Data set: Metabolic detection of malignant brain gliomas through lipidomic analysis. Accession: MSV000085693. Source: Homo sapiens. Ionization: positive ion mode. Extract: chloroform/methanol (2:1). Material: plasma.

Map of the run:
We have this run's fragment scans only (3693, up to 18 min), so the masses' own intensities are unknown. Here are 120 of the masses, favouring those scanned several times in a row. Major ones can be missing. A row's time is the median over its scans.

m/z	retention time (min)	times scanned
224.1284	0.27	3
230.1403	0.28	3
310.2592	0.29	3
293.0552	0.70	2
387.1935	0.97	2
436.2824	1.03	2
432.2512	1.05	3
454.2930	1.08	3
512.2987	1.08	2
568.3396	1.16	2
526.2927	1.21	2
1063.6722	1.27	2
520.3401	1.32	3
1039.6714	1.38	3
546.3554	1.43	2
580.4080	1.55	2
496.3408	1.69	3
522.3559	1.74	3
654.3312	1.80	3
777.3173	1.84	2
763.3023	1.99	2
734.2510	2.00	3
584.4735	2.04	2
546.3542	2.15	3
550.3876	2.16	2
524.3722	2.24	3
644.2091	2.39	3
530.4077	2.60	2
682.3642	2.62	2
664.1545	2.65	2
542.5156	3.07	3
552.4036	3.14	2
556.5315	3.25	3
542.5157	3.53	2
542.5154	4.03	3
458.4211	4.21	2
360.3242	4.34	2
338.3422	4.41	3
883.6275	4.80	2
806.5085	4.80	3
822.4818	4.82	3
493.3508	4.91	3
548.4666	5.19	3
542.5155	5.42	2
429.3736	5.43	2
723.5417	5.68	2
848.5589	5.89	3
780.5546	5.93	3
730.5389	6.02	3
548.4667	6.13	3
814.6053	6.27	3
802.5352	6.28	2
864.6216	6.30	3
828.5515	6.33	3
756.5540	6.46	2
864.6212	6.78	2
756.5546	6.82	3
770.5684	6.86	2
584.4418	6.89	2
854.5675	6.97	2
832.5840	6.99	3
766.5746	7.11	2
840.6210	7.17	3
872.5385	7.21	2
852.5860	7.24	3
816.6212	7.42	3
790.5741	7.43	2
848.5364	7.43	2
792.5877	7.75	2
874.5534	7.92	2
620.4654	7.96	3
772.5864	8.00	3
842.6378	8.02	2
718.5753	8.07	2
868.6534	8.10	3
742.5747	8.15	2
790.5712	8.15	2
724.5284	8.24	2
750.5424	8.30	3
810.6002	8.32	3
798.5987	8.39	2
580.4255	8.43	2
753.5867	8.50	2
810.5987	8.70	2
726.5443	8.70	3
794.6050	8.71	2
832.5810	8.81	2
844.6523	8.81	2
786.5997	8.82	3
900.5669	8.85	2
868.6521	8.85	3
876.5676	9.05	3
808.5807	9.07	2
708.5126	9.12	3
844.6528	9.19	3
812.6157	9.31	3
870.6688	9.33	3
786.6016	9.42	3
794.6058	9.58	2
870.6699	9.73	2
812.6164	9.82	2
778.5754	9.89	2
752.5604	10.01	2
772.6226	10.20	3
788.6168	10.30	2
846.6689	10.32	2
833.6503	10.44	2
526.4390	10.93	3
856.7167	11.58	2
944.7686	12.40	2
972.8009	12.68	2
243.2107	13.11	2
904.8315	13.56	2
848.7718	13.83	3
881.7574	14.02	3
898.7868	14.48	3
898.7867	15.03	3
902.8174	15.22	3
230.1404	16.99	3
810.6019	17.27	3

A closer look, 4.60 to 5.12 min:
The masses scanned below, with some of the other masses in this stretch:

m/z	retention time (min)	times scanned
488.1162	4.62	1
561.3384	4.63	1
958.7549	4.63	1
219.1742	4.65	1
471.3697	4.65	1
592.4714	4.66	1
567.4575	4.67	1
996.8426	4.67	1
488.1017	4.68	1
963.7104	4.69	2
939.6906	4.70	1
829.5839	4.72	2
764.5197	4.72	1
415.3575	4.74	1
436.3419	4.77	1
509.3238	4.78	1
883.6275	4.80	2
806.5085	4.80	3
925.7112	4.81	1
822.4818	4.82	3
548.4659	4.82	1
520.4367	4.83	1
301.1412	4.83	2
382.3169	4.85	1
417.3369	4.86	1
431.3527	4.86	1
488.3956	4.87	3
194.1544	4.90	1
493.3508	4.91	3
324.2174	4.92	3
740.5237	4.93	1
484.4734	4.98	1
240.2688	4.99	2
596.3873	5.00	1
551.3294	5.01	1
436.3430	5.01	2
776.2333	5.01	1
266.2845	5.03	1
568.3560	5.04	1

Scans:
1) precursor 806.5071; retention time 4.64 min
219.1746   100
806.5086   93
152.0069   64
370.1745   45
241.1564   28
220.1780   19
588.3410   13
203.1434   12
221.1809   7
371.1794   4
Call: Tentatively Irganox 3114, CC(C)(C)c1cc(Cn2c(=O)n(Cc3cc(C(C)(C)C)c(O)c(C(C)(C)C)c3)c(=O)n(Cc3cc(C(C)(C)C)c(O)c(C(C)(C)C)c3)c2=O)cc(C(C)(C)C)c1O (C48H69N3O6, [M+Na]+). Class: Benzene and substituted derivatives.
Annotated peaks: 152.0069 C3H3N3NaO3+ | 203.1434 C14H19O+ | 219.1746 C15H23O+ | 370.1745 C18H25N3NaO4+ | 588.3410 C33H47N3NaO5+ | 806.5086 precursor
Structure candidates for C48H69N3O6 [M+Na]+, most likely first: 69% Irganox 3114, CC(C)(C)c1cc(Cn2c(=O)n(Cc3cc(C(C)(C)C)c(O)c(C(C)(C)C)c3)c(=O)n(Cc3cc(C(C)(C)C)c(O)c(C(C)(C)C)c3)c2=O)cc(C(C)(C)C)c1O | 31% none of these

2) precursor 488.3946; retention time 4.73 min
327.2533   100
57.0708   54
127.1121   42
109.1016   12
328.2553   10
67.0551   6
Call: Tentative composition C27H54NO6+.
Annotated peaks: 57.0708 C4H9+ | 67.0551 C5H7+ | 109.1016 C8H13+ | 127.1121 C8H15O+ | 327.2533 C19H35O4+

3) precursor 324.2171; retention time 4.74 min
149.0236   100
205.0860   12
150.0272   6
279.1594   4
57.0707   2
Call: Tentatively 2-O-(3-methylbutyl) 1-O-pentyl benzene-1,2-dicarboxylate, CCCCCOC(=O)c1ccccc1C(=O)OCCC(C)C or a related isomer (C18H26O4, [M+NH4]+). Class: Benzene and substituted derivatives.
Annotated peaks: 149.0236 C8H5O3+

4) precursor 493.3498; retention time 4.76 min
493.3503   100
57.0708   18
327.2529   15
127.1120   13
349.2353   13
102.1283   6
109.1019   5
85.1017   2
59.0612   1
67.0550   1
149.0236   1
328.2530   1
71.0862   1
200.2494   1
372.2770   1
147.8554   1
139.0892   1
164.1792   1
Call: Tentative composition C27H50NaO6+.
Annotated peaks: 57.0708 C4H9+ | 67.0550 C5H7+ | 71.0862 C5H11+ | 85.1017 C6H13+ | 109.1019 C8H13+ | 127.1120 C8H15O+ | 149.0236 C8H5O3+ | 349.2353 C19H34NaO4+ | 493.3503 precursor

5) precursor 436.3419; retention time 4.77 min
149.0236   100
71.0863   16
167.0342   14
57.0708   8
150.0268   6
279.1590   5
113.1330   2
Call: Ion C26H46NO4+, likely [M+NH4]+ of C26H42O4; structure open. Class: Benzene and substituted derivatives.
Annotated peaks: 57.0708 C4H9+ | 71.0863 C5H11+ | 149.0236 C8H5O3+ | 167.0342 C8H7O4+ | 279.1590 C16H23O4+
Structure candidates for C26H42O4 [M+NH4]+, most likely first: 11% Dinonyl phthalate, CCCCCCCCCOC(=O)c1ccccc1C(=O)OCCCCCCCCC | 5% Octyl decyl phthalate, CCCCCCCCCCOC(=O)c1ccccc1C(=O)OCCCCCCCC | 4% 1-O-heptyl 2-O-undecyl benzene-1,2-dicarboxylate, CCCCCCCCCCCOC(=O)c1ccccc1C(=O)OCCCCCCC | 3% bis(2-ethylheptyl) benzene-1,2-dicarboxylate, CCCCCC(CC)COC(=O)c1ccccc1C(=O)OCC(CC)CCCCC | 77% none of these

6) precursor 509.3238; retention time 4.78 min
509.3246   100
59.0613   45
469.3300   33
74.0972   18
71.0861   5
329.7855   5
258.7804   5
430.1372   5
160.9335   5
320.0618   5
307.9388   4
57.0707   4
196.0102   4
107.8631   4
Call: Ion formula C27H50KO6+; adduct and structure open. This ion alone may not settle the call.

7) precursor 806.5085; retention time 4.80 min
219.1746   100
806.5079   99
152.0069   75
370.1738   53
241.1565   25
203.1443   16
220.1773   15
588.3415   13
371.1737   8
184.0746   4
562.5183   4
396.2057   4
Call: Tentatively Irganox 3114, CC(C)(C)c1cc(Cn2c(=O)n(Cc3cc(C(C)(C)C)c(O)c(C(C)(C)C)c3)c(=O)n(Cc3cc(C(C)(C)C)c(O)c(C(C)(C)C)c3)c2=O)cc(C(C)(C)C)c1O (C48H69N3O6, [M+Na]+). Class: Benzene and substituted derivatives.
Annotated peaks: 152.0069 C3H3N3NaO3+ | 203.1443 C14H19O+ | 219.1746 C15H23O+ | 371.1737 C22H24N2NaO2+ | 588.3415 C33H47N3NaO5+ | 806.5079 precursor
Structure candidates for C48H69N3O6 [M+Na]+, most likely first: 69% Irganox 3114, CC(C)(C)c1cc(Cn2c(=O)n(Cc3cc(C(C)(C)C)c(O)c(C(C)(C)C)c3)c(=O)n(Cc3cc(C(C)(C)C)c(O)c(C(C)(C)C)c3)c2=O)cc(C(C)(C)C)c1O | 31% none of these

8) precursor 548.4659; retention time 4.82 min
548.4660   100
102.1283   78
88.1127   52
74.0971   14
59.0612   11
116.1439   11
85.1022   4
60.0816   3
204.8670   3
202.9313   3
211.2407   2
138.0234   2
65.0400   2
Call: Ion C32H63NNaO4+, likely [M+Na]+ of C32H63NO4; structure open. This ion alone may not settle the call.
Annotated peaks: 60.0816 C3H10N+ | 74.0971 C4H12N+ | 85.1022 C6H13+ | 88.1127 C5H14N+ | 102.1283 C6H16N+ | 116.1439 C7H18N+ | 548.4660 precursor

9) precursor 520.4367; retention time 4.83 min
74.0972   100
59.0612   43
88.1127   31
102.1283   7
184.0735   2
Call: Fragments with one fitting formula: 102.1283 C6H16N+, 88.1127 C5H14N+, 74.0972 C4H12N+, 59.0612 C2H7N2+. No confident formula. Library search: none.

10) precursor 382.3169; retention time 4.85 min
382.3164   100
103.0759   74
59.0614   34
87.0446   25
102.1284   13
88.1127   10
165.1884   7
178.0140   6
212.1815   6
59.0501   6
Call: Fragments with one fitting formula: 103.0759 C5H11O2+, 102.1284 C6H16N+, 88.1127 C5H14N+, 87.0446 C4H7O2+, 59.0614 C2H7N2+, 59.0501 C3H7O+. Candidate ion formulas, none certain: C20H40N5O2+ 0.08. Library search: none.

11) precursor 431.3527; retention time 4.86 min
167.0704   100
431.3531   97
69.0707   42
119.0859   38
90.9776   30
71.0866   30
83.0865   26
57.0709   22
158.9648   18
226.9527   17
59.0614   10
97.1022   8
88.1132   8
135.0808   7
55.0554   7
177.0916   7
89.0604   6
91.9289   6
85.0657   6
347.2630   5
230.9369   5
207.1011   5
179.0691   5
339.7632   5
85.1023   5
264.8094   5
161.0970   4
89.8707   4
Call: Ion C28H47O3+, likely [M+H]+ of C28H46O3; structure open. This scan alone may not settle the call.
Annotated peaks: 55.0554 C4H7+ | 57.0709 C4H9+ | 69.0707 C5H9+ | 71.0866 C5H11+ | 83.0865 C6H11+ | 85.0657 C5H9O+ | 85.1023 C6H13+ | 97.1022 C7H13+ | 119.0859 C9H11+ | 135.0808 C9H11O+ | 161.0970 C11H13O+ | 167.0704 C9H11O3+ | 177.0916 C11H13O2+ | 431.3531 precursor
Structure candidates for C28H46O3 [M+H]+, most likely first: 11% CC(=CCC1=C(O)C(C)=C(C)C(=O)C1=O)CCCC(C)CCCC(C)CCCC(C)C | 11% COC1=C(CC=C(C)CCCC(C)CCCC(C)CCCC(C)C)C(=O)C(C)=CC1=O | 6% COC1=CC(=O)C(C)=C(CC=C(C)CCCC(C)CCCC(C)CCCC(C)C)C1=O (in silico) | 4% Cc1c(O)cc2c(c1C=O)OC(C)(CCCC(C)CCCC(C)CCCC(C)C)CC2 | 3% CC(=CC(O)C1=CC(=O)C(C)=C(C)C1=O)CCCC(C)CCCC(C)CCCC(C)C | 65% none of these

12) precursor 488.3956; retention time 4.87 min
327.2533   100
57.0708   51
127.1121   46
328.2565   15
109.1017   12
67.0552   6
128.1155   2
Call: Tentative composition C27H54NO6+.
Annotated peaks: 57.0708 C4H9+ | 67.0552 C5H7+ | 109.1017 C8H13+ | 127.1121 C8H15O+ | 327.2533 C19H35O4+

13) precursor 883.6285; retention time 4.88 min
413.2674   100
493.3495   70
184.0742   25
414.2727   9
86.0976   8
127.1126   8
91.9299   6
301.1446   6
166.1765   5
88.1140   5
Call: Fragments with one fitting formula: 127.1126 C8H15O+, 86.0976 C5H12N+. No confident formula. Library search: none.

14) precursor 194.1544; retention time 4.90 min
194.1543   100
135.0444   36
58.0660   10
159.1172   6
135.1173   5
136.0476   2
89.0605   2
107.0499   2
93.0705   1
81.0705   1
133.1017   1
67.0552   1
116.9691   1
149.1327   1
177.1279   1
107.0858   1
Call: Ion C12H20NO+, likely [M+H]+ of C12H19NO; structure open.

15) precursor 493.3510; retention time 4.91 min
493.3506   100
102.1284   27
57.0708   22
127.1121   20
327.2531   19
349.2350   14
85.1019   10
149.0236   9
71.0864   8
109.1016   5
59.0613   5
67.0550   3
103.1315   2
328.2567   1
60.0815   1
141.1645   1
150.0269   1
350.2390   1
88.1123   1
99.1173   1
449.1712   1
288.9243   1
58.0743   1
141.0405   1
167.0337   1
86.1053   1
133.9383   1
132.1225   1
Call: Ion formula C27H50NaO6+; adduct and structure open. Class: Glycerolipids.
Annotated peaks: 57.0708 C4H9+ | 67.0550 C5H7+ | 71.0864 C5H11+ | 85.1019 C6H13+ | 109.1016 C8H13+ | 127.1121 C8H15O+ | 141.1645 C10H21+ | 149.0236 C8H5O3+ | 349.2350 C19H34NaO4+ | 493.3506 precursor

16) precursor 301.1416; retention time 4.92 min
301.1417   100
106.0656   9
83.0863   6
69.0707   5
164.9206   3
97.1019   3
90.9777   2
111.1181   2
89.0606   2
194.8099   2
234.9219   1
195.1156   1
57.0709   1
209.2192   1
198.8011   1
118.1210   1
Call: Tentative composition C16H22NaO4+. May be an in-source fragment.

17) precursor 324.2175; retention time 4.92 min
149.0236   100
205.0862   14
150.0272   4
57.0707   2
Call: Tentatively 2-O-(3-methylbutyl) 1-O-pentyl benzene-1,2-dicarboxylate, CCCCCOC(=O)c1ccccc1C(=O)OCCC(C)C or a related isomer (C18H26O4, [M+NH4]+). Class: Benzene and substituted derivatives.
Annotated peaks: 149.0236 C8H5O3+

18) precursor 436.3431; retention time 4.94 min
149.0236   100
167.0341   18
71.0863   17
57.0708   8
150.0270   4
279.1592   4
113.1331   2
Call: Ion C26H46NO4+, likely [M+NH4]+ of C26H42O4; structure open. Class: Benzene and substituted derivatives.
Annotated peaks: 57.0708 C4H9+ | 71.0863 C5H11+ | 149.0236 C8H5O3+ | 167.0341 C8H7O4+
Structure candidates for C26H42O4 [M+NH4]+, most likely first: 11% Dinonyl phthalate, CCCCCCCCCOC(=O)c1ccccc1C(=O)OCCCCCCCCC | 5% Octyl decyl phthalate, CCCCCCCCCCOC(=O)c1ccccc1C(=O)OCCCCCCCC | 4% 1-O-heptyl 2-O-undecyl benzene-1,2-dicarboxylate, CCCCCCCCCCCOC(=O)c1ccccc1C(=O)OCCCCCCC | 3% bis(2-ethylheptyl) benzene-1,2-dicarboxylate, CCCCCC(CC)COC(=O)c1ccccc1C(=O)OCC(CC)CCCCC | 77% none of these

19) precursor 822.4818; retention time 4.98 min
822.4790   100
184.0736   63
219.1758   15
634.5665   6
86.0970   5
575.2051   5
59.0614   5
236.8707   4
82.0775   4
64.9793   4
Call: This mass peaks at the same time as that of scan 1, and the two masses fit one molecule, C48H69N3O6, as [M+Na]+ there and [M+K]+ here. Going by this scan only: Fragments with one fitting formula: 86.0970 C5H12N+, 59.0614 C2H7N2+. No confident formula. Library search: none.

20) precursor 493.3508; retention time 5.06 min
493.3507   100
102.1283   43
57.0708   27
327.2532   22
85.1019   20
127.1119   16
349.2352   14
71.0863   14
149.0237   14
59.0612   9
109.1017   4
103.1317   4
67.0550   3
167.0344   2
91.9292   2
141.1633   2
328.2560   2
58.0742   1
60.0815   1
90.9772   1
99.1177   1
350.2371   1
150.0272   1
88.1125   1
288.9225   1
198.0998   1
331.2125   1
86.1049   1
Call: Ion formula C27H50NaO6+; adduct and structure open. Class: Glycerolipids.
Annotated peaks: 57.0708 C4H9+ | 67.0550 C5H7+ | 71.0863 C5H11+ | 85.1019 C6H13+ | 109.1017 C8H13+ | 127.1119 C8H15O+ | 149.0237 C8H5O3+ | 167.0344 C8H7O4+ | 349.2352 C19H34NaO4+ | 493.3507 precursor

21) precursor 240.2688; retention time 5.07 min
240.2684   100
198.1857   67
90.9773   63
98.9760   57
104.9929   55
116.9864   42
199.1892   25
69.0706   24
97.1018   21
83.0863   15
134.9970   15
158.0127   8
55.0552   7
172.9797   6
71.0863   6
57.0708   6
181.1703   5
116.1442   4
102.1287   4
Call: Ion formula C16H34N+; adduct and structure open. This scan alone may not settle the call. Some main peaks are unassigned, so the spectrum may be mixed.

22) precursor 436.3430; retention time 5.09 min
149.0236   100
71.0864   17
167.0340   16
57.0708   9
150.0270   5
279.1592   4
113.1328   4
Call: Ion C26H46NO4+, likely [M+NH4]+ of C26H42O4; structure open. Class: Benzene and substituted derivatives.
Annotated peaks: 57.0708 C4H9+ | 71.0864 C5H11+ | 149.0236 C8H5O3+ | 167.0340 C8H7O4+ | 279.1592 C16H23O4+
Structure candidates for C26H42O4 [M+NH4]+, most likely first: 11% Dinonyl phthalate, CCCCCCCCCOC(=O)c1ccccc1C(=O)OCCCCCCCCC | 5% Octyl decyl phthalate, CCCCCCCCCCOC(=O)c1ccccc1C(=O)OCCCCCCCC | 4% 1-O-heptyl 2-O-undecyl benzene-1,2-dicarboxylate, CCCCCCCCCCCOC(=O)c1ccccc1C(=O)OCCCCCCC | 3% bis(2-ethylheptyl) benzene-1,2-dicarboxylate, CCCCCC(CC)COC(=O)c1ccccc1C(=O)OCC(CC)CCCCC | 77% none of these

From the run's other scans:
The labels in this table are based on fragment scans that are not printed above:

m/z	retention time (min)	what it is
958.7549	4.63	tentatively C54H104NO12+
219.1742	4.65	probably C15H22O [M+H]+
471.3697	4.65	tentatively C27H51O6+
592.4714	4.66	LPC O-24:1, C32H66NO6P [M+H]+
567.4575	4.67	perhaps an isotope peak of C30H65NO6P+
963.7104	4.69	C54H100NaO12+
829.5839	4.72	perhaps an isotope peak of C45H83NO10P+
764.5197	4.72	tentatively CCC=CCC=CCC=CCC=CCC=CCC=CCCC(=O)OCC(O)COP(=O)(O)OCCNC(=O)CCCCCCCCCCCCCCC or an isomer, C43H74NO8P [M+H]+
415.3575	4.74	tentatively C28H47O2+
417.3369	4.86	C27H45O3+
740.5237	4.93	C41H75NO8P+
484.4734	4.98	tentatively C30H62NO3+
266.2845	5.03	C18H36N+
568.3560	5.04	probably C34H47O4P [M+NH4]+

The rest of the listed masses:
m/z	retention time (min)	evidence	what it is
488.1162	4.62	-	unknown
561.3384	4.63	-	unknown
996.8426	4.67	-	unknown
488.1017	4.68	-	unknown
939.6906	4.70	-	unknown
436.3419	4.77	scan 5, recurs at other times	probably C26H42O4 [M+NH4]+ (perhaps background, or a peak's tail)
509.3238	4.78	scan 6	probably C27H50KO6+
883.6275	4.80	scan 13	unknown
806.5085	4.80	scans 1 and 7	tentatively Irganox 3114, C48H69N3O6 [M+Na]+, usually a lab contaminant
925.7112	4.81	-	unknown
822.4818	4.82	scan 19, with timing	probably [M+K]+ of the molecule that gives 806.5085 (tentatively Irganox 3114), usually a lab contaminant
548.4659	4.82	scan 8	probably C32H63NO4 [M+Na]+
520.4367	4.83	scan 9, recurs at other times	unknown (perhaps background, or a peak's tail)
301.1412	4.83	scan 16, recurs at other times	tentatively C16H22NaO4+ (perhaps background, or a peak's tail)
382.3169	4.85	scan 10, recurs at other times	unknown (perhaps background, or a peak's tail)
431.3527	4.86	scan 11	probably C28H46O3 [M+H]+
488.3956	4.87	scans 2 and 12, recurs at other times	tentatively C27H54NO6+ (perhaps background, or a peak's tail)
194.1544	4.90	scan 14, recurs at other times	probably C12H19NO [M+H]+ (perhaps background, or a peak's tail)
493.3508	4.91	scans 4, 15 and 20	tentatively C27H50NaO6+
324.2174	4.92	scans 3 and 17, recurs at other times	tentatively 2-O-(3-methylbutyl) 1-O-pentyl benzene-1,2-dicarboxylate or an isomer, C18H26O4 [M+NH4]+, usually a lab contaminant (perhaps background, or a peak's tail)
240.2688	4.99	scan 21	probably C16H34N+ (the spectrum may be mixed)
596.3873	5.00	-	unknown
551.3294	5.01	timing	probably [M+H]+ of the molecule that gives 568.3560 (C34H47O4P)
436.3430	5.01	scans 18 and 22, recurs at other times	probably C26H42O4 [M+NH4]+ (perhaps background, or a peak's tail)
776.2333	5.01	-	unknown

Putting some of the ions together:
- At 4.80 min, 2 masses probably come from one molecule, tentatively Irganox 3114 (C48H69N3O6), usually a lab contaminant: 806.5085 [M+Na]+ and 822.4818 [M+K]+.
- At 5.04 min, 2 masses probably come from one molecule, C34H47O4P: 568.3560 [M+NH4]+ and 551.3294 [M+H]+.